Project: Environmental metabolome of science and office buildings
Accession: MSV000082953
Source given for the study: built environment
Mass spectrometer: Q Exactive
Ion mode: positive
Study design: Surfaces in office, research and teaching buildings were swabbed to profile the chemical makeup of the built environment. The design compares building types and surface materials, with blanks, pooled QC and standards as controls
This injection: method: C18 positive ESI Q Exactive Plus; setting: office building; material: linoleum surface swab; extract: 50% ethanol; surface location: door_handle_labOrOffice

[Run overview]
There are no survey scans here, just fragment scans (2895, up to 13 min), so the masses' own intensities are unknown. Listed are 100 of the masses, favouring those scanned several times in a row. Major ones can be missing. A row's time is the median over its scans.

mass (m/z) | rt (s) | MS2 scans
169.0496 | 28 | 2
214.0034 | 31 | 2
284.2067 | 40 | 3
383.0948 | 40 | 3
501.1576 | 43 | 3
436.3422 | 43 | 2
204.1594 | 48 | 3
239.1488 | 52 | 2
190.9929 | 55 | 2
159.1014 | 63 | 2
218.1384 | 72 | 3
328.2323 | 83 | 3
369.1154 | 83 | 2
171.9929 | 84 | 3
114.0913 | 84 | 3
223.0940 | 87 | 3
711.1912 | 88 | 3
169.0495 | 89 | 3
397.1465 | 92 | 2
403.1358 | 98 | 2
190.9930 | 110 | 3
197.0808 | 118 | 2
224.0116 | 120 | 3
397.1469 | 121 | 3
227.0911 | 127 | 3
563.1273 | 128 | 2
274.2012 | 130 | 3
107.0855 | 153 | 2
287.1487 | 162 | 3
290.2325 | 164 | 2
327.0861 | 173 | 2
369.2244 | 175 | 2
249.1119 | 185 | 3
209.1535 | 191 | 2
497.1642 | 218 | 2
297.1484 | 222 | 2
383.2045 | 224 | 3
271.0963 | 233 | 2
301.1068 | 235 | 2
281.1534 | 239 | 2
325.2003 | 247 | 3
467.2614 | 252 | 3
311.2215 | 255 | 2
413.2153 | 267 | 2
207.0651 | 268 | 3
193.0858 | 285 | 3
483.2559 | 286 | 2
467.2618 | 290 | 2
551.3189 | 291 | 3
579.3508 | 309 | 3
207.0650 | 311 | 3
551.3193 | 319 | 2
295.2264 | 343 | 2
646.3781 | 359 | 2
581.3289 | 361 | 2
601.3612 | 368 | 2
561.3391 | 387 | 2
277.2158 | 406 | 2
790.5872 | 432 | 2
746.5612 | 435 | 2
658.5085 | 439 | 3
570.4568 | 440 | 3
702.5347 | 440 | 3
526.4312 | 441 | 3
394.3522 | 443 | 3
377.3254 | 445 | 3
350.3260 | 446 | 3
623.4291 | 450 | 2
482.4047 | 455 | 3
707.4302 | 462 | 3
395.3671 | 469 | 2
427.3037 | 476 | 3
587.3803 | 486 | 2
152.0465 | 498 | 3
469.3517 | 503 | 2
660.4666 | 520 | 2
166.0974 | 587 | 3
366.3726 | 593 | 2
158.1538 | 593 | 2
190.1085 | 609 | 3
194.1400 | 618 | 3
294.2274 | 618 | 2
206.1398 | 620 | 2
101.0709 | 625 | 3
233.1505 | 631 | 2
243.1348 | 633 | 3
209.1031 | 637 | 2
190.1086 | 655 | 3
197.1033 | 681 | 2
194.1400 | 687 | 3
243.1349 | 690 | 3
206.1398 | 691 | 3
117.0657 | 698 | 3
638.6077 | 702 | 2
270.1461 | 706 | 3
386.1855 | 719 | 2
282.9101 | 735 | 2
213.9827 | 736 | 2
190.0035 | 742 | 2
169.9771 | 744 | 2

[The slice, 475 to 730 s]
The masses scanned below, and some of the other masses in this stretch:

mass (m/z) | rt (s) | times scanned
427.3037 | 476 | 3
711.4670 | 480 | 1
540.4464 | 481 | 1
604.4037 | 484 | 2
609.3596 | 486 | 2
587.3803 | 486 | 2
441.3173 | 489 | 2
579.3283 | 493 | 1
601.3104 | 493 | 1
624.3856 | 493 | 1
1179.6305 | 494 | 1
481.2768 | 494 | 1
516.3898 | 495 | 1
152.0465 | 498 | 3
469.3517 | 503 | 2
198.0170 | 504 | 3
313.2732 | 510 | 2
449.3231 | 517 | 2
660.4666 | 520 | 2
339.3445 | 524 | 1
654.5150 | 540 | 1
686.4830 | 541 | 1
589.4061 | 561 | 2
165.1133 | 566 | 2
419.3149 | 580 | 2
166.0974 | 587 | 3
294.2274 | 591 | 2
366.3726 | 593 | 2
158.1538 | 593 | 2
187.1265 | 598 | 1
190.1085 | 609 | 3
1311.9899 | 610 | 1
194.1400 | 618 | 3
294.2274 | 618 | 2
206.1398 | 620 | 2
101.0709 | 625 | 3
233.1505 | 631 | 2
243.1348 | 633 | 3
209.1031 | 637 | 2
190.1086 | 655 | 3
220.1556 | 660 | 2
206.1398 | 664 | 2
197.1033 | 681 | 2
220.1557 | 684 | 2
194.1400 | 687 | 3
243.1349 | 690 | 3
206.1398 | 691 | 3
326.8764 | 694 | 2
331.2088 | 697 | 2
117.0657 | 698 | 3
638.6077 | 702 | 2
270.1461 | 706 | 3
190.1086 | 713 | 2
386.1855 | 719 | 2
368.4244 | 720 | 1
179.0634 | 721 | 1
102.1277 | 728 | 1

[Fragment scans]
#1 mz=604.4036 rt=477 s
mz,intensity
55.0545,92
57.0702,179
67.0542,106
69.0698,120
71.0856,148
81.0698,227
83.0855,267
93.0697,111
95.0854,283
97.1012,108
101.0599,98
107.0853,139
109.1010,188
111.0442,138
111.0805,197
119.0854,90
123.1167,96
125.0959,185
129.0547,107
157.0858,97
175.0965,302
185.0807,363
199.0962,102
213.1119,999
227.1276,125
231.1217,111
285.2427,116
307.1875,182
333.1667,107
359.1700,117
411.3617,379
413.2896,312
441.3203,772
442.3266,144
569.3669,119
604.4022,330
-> Best ion formula, uncertain: C31H58NO10+.
Peak assignments:
604.4022 = C31H58NO10+ (precursor)
569.3669 = C31H53O9+ (loss of H2O + NH3)
441.3203 = C25H45O6+
413.2896 = C23H41O6+
411.3617 = C29H47O+
359.1700 = C17H27O8+
285.2427 = C17H33O3+
231.1217 = C11H19O5+
227.1276 = C12H19O4+
213.1119 = C11H17O4+
199.0962 = C10H15O4+
185.0807 = C9H13O4+
175.0965 = C8H15O4+
157.0858 = C8H13O3+
129.0547 = C6H9O3+
123.1167 = C9H15+
119.0854 = C9H11+
111.0805 = C7H11O+
111.0442 = C6H7O2+
109.1010 = C8H13+
107.0853 = C8H11+
101.0599 = C5H9O2+
97.1012 = C7H13+
95.0854 = C7H11+
93.0697 = C7H9+
83.0855 = C6H11+
81.0698 = C6H9+
71.0856 = C5H11+
69.0698 = C5H9+
67.0542 = C5H7+
57.0702 = C4H9+
55.0545 = C4H7+

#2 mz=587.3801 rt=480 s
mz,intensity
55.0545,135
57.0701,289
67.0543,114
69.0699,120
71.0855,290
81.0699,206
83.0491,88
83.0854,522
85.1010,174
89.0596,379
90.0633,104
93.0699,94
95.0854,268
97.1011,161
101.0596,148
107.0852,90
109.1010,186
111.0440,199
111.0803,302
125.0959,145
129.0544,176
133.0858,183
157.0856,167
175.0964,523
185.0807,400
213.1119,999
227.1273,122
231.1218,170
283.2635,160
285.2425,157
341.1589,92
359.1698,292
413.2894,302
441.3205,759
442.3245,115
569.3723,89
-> Best ion formula, uncertain: C31H55O10+.
Peak assignments:
441.3205 = C25H45O6+
413.2894 = C23H41O6+
359.1698 = C17H27O8+
341.1589 = C17H25O7+
285.2425 = C17H33O3+
283.2635 = C18H35O2+
231.1218 = C11H19O5+
227.1273 = C12H19O4+
213.1119 = C11H17O4+
185.0807 = C9H13O4+
175.0964 = C8H15O4+
157.0856 = C8H13O3+
133.0858 = C6H13O3+
129.0544 = C6H9O3+
111.0803 = C7H11O+
111.0440 = C6H7O2+
109.1010 = C8H13+
107.0852 = C8H11+
101.0596 = C5H9O2+
97.1011 = C7H13+
95.0854 = C7H11+
93.0699 = C7H9+
89.0596 = C4H9O2+
85.1010 = C6H13+
83.0854 = C6H11+
83.0491 = C5H7O+
81.0699 = C6H9+
71.0855 = C5H11+
69.0699 = C5H9+
67.0543 = C5H7+
57.0701 = C4H9+
55.0545 = C4H7+

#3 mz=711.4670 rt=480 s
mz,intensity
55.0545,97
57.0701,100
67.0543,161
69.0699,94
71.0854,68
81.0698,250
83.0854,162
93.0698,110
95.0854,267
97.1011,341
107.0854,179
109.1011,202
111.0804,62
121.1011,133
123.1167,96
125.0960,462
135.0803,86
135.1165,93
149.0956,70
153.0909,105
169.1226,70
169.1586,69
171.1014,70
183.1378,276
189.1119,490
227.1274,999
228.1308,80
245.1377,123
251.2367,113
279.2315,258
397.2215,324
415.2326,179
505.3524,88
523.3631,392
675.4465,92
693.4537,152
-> Best ion formula, uncertain: C39H67O11+.
Peak assignments:
675.4465 = C39H63O9+ (loss of 2 H2O)
523.3631 = C30H51O7+
505.3524 = C30H49O6+
415.2326 = C21H35O8+
397.2215 = C21H33O7+
279.2315 = C18H31O2+
251.2367 = C17H31O+
245.1377 = C12H21O5+
227.1274 = C12H19O4+
189.1119 = C9H17O4+
183.1378 = C11H19O2+
171.1014 = C9H15O3+
169.1586 = C11H21O+
169.1226 = C10H17O2+
153.0909 = C9H13O2+
149.0956 = C10H13O+
135.1165 = C10H15+
135.0803 = C9H11O+
123.1167 = C9H15+
111.0804 = C7H11O+
109.1011 = C8H13+
107.0854 = C8H11+
97.1011 = C7H13+
95.0854 = C7H11+
93.0698 = C7H9+
83.0854 = C6H11+
81.0698 = C6H9+
71.0854 = C5H11+
69.0699 = C5H9+
67.0543 = C5H7+
57.0701 = C4H9+
55.0545 = C4H7+

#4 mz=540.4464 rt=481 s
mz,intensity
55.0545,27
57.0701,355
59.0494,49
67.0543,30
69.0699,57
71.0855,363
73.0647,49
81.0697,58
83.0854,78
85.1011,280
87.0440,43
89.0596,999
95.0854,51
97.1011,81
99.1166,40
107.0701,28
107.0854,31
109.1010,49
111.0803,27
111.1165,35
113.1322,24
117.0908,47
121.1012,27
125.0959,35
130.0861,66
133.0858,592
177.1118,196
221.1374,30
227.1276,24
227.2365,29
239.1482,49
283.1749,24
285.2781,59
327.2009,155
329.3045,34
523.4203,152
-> Tentatively CCCCCCCCCCCCCCOCCOCCOCCOCCOCCOCCOCCO or a related isomer (C28H58O8, [M+NH4]+). (p = 0.52). Class: Organooxygen compounds.
Peak assignments:
523.4203 = C28H59O8+ (loss of NH3)
327.2009 = C14H31O8+
285.2781 = C18H37O2+
239.1482 = C10H23O6+
117.0908 = C6H13O2+
109.1010 = C8H13+
99.1166 = C7H15+
97.1011 = C7H13+
95.0854 = C7H11+
87.0440 = C4H7O2+
85.1011 = C6H13+
83.0854 = C6H11+
81.0697 = C6H9+
73.0647 = C4H9O+
71.0855 = C5H11+
69.0699 = C5H9+
59.0494 = C3H7O+
57.0701 = C4H9+

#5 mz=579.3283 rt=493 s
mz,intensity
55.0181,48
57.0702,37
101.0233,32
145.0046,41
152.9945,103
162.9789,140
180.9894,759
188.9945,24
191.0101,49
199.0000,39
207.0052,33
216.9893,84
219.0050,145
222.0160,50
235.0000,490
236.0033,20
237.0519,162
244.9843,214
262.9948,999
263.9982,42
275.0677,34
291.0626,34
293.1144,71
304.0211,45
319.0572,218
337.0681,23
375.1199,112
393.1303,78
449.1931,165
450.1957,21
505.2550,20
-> Best ion formula, uncertain: C28H52O10P+. (p = 0.67).
Peak assignments:
449.1931 = C20H34O9P+
393.1303 = C16H26O9P+
293.1144 = C12H22O6P+
262.9948 = C8H8O8P+
244.9843 = C8H6O7P+
237.0519 = C8H14O6P+
235.0000 = C7H8O7P+
219.0050 = C7H8O6P+
216.9893 = C7H6O6P+
191.0101 = C6H8O5P+
180.9894 = C4H6O6P+
162.9789 = C4H4O5P+
152.9945 = C3H6O5P+
145.0046 = C5H6O3P+
55.0181 = C3H3O+

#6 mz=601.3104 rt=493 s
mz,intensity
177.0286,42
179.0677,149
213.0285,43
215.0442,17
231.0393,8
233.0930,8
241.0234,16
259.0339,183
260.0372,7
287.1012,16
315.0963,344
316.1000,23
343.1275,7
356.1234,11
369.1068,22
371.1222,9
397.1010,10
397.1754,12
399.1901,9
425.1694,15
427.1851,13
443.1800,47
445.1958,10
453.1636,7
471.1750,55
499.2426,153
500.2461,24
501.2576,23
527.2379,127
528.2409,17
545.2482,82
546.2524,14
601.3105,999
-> C28H51NaO10P+; most likely C28H51O10P as [M+Na]+. No structure assigned. (p = 0.84).
Peak assignments:
601.3105 = C28H51NaO10P+ (precursor)
545.2482 = C24H43NaO10P+ (loss of C4H8)
527.2379 = C24H41NaO9P+ (loss of C4H10O)
501.2576 = C23H43NaO8P+
499.2426 = C23H41NaO8P+
471.1750 = C20H33NaO9P+
443.1800 = C19H33NaO8P+
425.1694 = C19H31NaO7P+
369.1068 = C15H23NaO7P+
315.0963 = C12H21NaO6P+
287.1012 = C11H21NaO5P+
259.0339 = C8H13NaO6P+
241.0234 = C8H11NaO5P+
215.0442 = C7H13NaO4P+
213.0285 = C7H11NaO4P+
179.0677 = C8H12NaO3+
177.0286 = C4H11NaO4P+

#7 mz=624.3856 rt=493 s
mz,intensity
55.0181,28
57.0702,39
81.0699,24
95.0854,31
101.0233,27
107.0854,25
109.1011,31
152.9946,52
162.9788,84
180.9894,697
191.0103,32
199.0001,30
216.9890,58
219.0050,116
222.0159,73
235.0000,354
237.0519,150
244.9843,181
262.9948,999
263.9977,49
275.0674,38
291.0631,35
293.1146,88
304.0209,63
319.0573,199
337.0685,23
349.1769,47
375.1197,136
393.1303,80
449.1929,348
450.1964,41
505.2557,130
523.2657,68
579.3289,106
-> Best ion formula, uncertain: C30H59NO10P+. (p = 0.67).
Peak assignments:
579.3289 = C28H52O10P+ (loss of C2H7N)
523.2657 = C24H44O10P+
349.1769 = C16H30O6P+
319.0573 = C12H16O8P+
293.1146 = C12H22O6P+
262.9948 = C8H8O8P+
244.9843 = C8H6O7P+
237.0519 = C8H14O6P+
235.0000 = C7H8O7P+
222.0159 = C6H9NO6P+
219.0050 = C7H8O6P+
216.9890 = C7H6O6P+
180.9894 = C4H6O6P+
162.9788 = C4H4O5P+
152.9946 = C3H6O5P+

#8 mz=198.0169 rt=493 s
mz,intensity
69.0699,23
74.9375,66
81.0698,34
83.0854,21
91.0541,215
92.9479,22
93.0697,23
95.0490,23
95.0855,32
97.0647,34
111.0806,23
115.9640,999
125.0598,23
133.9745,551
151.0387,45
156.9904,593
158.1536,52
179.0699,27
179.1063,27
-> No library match. No confident formula.

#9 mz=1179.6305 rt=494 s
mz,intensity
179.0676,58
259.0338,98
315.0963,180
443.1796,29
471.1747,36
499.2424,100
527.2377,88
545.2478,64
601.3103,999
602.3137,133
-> Appears at about the same time as scan 6, and together they fit one molecule, C28H51O10P, as [M+Na]+ there and [2M+Na]+ here. The ion is then C56H102NaO20P2+.

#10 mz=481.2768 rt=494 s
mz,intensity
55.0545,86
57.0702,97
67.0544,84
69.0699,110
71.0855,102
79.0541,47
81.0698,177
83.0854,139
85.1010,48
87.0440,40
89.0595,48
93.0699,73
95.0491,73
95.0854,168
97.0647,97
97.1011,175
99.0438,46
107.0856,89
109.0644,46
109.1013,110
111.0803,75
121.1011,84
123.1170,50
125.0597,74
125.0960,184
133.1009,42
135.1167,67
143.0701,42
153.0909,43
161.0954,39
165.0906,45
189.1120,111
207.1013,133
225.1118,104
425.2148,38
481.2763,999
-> C24H42NaO8+; most likely C24H42O8 as [M+Na]+. No structure assigned. (p = 0.89). Class: Carboxylic acids and derivatives. This ion alone may not settle the call.
Peak assignments:
481.2763 = C24H42NaO8+ (precursor)
425.2148 = C20H34NaO8+ (loss of C4H8)
225.1118 = C12H17O4+
207.1013 = C12H15O3+
189.1120 = C9H17O4+
165.0906 = C10H13O2+
161.0954 = C11H13O+
153.0909 = C9H13O2+
143.0701 = C7H11O3+
135.1167 = C10H15+
133.1009 = C10H13+
125.0597 = C7H9O2+
123.1170 = C9H15+
111.0803 = C7H11O+
109.1013 = C8H13+
109.0644 = C7H9O+
107.0856 = C8H11+
99.0438 = C5H7O2+
97.1011 = C7H13+
97.0647 = C6H9O+
95.0854 = C7H11+
95.0491 = C6H7O+
93.0699 = C7H9+
89.0595 = C4H9O2+
87.0440 = C4H7O2+
85.1010 = C6H13+
83.0854 = C6H11+
81.0698 = C6H9+
79.0541 = C6H7+
71.0855 = C5H11+
69.0699 = C5H9+
67.0544 = C5H7+
57.0702 = C4H9+
55.0545 = C4H7+

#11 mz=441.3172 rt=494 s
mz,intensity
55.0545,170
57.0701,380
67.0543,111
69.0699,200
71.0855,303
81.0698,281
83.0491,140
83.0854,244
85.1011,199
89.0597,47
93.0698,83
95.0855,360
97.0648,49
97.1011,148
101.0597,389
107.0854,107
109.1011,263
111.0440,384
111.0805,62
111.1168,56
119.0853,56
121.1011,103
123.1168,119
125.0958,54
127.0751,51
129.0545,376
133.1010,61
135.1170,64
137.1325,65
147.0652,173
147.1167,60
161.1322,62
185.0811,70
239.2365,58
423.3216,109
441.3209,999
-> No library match. No confident formula. Small ions: 161.1322 C12H17+, 147.1167 C11H15+, 147.0652 C6H11O4+, 137.1325 C10H17+, 135.1170 C10H15+, 133.1010 C10H13+, 129.0545 C6H9O3+, 127.0751 C7H11O2+, 123.1168 C9H15+, 119.0853 C9H11+, 111.1168 C8H15+, 111.0805 C7H11O+, 111.0440 C6H7O2+, 109.1011 C8H13+, 107.0854 C8H11+, 101.0597 C5H9O2+, 97.1011 C7H13+, 97.0648 C6H9O+, 95.0855 C7H11+, 93.0698 C7H9+, 89.0597 C4H9O2+, 85.1011 C6H13+, 83.0854 C6H11+, 83.0491 C5H7O+, 81.0698 C6H9+, 71.0855 C5H11+, 69.0699 C5H9+, 67.0543 C5H7+, 57.0701 C4H9+, 55.0545 C4H7+.

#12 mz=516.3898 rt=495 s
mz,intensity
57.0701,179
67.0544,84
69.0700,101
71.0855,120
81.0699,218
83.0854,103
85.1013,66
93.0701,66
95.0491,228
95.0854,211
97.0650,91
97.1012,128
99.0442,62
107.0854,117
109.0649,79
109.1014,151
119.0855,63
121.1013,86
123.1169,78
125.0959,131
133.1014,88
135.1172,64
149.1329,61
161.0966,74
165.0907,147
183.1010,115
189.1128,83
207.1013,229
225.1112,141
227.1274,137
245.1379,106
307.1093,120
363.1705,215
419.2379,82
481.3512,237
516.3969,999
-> Best ion formula, uncertain: C28H54NO7+. (p = 0.56).
Peak assignments:
481.3512 = C28H49O6+ (loss of H2O + NH3)
245.1379 = C12H21O5+
227.1274 = C12H19O4+
225.1112 = C12H17O4+
207.1013 = C12H15O3+
189.1128 = C9H17O4+
183.1010 = C10H15O3+
165.0907 = C10H13O2+
161.0966 = C11H13O+
149.1329 = C11H17+
135.1172 = C10H15+
133.1014 = C10H13+
123.1169 = C9H15+
119.0855 = C9H11+
109.1014 = C8H13+
109.0649 = C7H9O+
107.0854 = C8H11+
99.0442 = C5H7O2+
97.1012 = C7H13+
97.0650 = C6H9O+
95.0854 = C7H11+
95.0491 = C6H7O+
93.0701 = C7H9+
85.1013 = C6H13+
83.0854 = C6H11+
81.0699 = C6H9+
71.0855 = C5H11+
69.0700 = C5H9+
67.0544 = C5H7+
57.0701 = C4H9+

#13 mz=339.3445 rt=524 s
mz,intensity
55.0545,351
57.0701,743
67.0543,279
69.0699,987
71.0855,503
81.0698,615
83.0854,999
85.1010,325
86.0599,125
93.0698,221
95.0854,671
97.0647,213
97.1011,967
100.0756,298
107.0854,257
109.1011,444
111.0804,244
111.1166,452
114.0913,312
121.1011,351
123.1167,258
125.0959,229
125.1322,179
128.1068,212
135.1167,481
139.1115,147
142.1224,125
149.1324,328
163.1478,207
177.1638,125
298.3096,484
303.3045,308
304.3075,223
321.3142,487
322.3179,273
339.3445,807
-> Tentatively the lipid FA 22:1 amide (C22H43NO, [M+H]+). The selected precursor is its M+1 isotope peak. (p = 0.89)

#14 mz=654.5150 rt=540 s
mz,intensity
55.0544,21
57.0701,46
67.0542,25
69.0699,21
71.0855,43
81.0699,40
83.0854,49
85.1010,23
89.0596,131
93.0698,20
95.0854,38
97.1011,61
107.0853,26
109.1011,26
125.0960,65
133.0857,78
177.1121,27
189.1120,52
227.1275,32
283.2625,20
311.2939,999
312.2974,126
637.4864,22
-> [M+NH4]+ of C34H68O10; probably CCCCCCCCCCCCCCCCCC(=O)OCCOCCOCCOCCOCCOCCOCCOCCO or a near isomer. (p = 0.70). Class: Fatty Acyls.
Peak assignments:
311.2939 = C20H39O2+
189.1120 = C9H17O4+
97.1011 = C7H13+
83.0854 = C6H11+
71.0855 = C5H11+
57.0701 = C4H9+

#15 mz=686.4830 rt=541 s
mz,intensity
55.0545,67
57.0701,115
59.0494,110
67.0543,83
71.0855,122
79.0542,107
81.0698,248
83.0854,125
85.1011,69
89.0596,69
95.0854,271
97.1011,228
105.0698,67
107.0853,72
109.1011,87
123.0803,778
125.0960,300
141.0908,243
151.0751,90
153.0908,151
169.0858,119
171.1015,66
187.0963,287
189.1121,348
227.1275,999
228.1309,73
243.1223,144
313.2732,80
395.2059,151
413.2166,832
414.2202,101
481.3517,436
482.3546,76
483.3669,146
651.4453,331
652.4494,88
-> Best ion formula, uncertain: C37H68NO10+.
Peak assignments:
651.4453 = C37H63O9+ (loss of H2O + NH3)
483.3669 = C28H51O6+
481.3517 = C28H49O6+
413.2166 = C21H33O8+
313.2732 = C19H37O3+
243.1223 = C12H19O5+
227.1275 = C12H19O4+
189.1121 = C9H17O4+
187.0963 = C9H15O4+
171.1015 = C9H15O3+
169.0858 = C9H13O3+
153.0908 = C9H13O2+
151.0751 = C9H11O2+
141.0908 = C8H13O2+
123.0803 = C8H11O+
109.1011 = C8H13+
107.0853 = C8H11+
105.0698 = C8H9+
97.1011 = C7H13+
95.0854 = C7H11+
85.1011 = C6H13+
83.0854 = C6H11+
81.0698 = C6H9+
79.0542 = C6H7+
71.0855 = C5H11+
67.0543 = C5H7+
59.0494 = C3H7O+
57.0701 = C4H9+
55.0545 = C4H7+

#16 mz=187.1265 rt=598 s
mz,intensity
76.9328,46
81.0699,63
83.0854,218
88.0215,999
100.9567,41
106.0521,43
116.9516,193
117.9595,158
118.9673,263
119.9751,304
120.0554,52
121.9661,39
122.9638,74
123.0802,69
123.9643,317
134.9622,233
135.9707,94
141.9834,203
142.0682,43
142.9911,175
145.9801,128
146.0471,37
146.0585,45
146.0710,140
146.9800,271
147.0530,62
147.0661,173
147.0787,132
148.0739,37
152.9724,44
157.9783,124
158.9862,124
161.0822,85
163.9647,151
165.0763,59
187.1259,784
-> Best ion formula, uncertain: C9H19N2S+. The call may need more than this one scan. Some main peaks are unassigned, so the spectrum may be mixed.

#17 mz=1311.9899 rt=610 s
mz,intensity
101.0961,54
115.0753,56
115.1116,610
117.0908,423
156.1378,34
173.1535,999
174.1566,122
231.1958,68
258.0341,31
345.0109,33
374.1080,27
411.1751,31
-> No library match. No confident formula. Small ions: 173.1535 C10H21O2+, 117.0908 C6H13O2+, 115.1116 C7H15O+, 115.0753 C6H11O2+, 101.0961 C6H13O+.

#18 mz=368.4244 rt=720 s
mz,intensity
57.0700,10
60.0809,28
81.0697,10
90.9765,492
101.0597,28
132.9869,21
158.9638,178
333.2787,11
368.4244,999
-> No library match. No confident formula. Small ions: 101.0597 C5H9O2+, 60.0809 C3H10N+.

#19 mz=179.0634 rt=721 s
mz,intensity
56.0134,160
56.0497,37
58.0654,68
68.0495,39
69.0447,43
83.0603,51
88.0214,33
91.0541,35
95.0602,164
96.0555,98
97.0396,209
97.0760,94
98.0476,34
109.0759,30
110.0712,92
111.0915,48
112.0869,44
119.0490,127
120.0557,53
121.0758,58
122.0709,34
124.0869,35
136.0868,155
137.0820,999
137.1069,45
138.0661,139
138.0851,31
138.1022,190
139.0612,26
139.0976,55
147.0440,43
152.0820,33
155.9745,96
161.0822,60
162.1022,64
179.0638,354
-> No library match. No confident formula. Small ions: 121.0758 C7H9N2+, 95.0602 C5H7N2+.

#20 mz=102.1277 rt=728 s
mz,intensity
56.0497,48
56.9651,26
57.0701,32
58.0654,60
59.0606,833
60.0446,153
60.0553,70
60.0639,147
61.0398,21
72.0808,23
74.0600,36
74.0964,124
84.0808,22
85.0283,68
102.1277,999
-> C6H16N+; most likely C6H15N as [M+H]+. No structure assigned.

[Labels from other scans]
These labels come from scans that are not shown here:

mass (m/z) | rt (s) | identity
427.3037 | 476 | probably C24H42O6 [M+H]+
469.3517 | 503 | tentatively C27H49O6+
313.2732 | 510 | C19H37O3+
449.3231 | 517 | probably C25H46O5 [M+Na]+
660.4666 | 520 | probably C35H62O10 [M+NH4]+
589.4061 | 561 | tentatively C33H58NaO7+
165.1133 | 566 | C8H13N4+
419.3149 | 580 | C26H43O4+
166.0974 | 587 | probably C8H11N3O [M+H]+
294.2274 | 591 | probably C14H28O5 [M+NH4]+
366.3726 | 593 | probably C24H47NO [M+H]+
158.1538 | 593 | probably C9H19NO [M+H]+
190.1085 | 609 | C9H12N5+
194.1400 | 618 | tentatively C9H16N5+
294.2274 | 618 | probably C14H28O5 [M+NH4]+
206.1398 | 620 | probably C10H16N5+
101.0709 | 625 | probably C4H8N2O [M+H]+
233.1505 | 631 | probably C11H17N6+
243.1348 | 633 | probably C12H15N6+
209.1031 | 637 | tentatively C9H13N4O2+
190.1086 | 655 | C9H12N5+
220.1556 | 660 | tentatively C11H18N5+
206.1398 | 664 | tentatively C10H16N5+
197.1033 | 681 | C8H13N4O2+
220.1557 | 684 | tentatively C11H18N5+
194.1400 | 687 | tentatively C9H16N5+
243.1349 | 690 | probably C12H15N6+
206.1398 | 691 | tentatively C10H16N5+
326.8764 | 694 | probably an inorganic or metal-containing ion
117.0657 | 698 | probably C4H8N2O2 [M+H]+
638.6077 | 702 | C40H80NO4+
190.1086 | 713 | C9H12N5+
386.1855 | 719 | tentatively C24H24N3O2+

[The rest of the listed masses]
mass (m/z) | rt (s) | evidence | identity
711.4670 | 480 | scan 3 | tentatively C39H67O11+
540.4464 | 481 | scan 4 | tentatively CCCCCCCCCCCCCCOCCOCCOCCOCCOCCOCCOCCO or an isomer, C28H58O8 [M+NH4]+, usually a lab contaminant
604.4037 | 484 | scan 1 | tentatively C31H58NO10+
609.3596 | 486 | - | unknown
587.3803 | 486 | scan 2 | tentatively C31H55O10+
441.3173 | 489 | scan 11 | unknown
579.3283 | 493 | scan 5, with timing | probably [M+H]+ of the molecule that gives 601.3104 (C28H51O10P)
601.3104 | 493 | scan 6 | probably C28H51O10P [M+Na]+
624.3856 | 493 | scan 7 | tentatively C30H59NO10P+
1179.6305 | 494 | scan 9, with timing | probably [2M+Na]+ of the molecule that gives 601.3104 (C28H51O10P)
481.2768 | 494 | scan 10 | probably C24H42O8 [M+Na]+
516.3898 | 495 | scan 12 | tentatively C28H54NO7+
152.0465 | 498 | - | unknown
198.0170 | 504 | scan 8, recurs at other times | unknown (perhaps background, or a peak's tail)
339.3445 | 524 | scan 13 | perhaps an isotope peak of C22H44NO+
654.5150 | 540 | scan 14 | likely CCCCCCCCCCCCCCCCCC(=O)OCCOCCOCCOCCOCCOCCOCCOCCO or an isomer, C34H68O10 [M+NH4]+, usually a lab contaminant
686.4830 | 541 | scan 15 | tentatively C37H68NO10+
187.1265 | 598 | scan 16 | tentatively C9H19N2S+ (the spectrum may be mixed)
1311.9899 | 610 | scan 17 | unknown
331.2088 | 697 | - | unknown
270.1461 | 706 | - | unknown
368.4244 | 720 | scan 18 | unknown
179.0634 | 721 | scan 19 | unknown
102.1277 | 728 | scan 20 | probably C6H15N [M+H]+

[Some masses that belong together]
- At 493 s, 3 masses probably come from one molecule, C28H51O10P: 601.3104 [M+Na]+, 579.3283 [M+H]+ and 1179.6305 [2M+Na]+.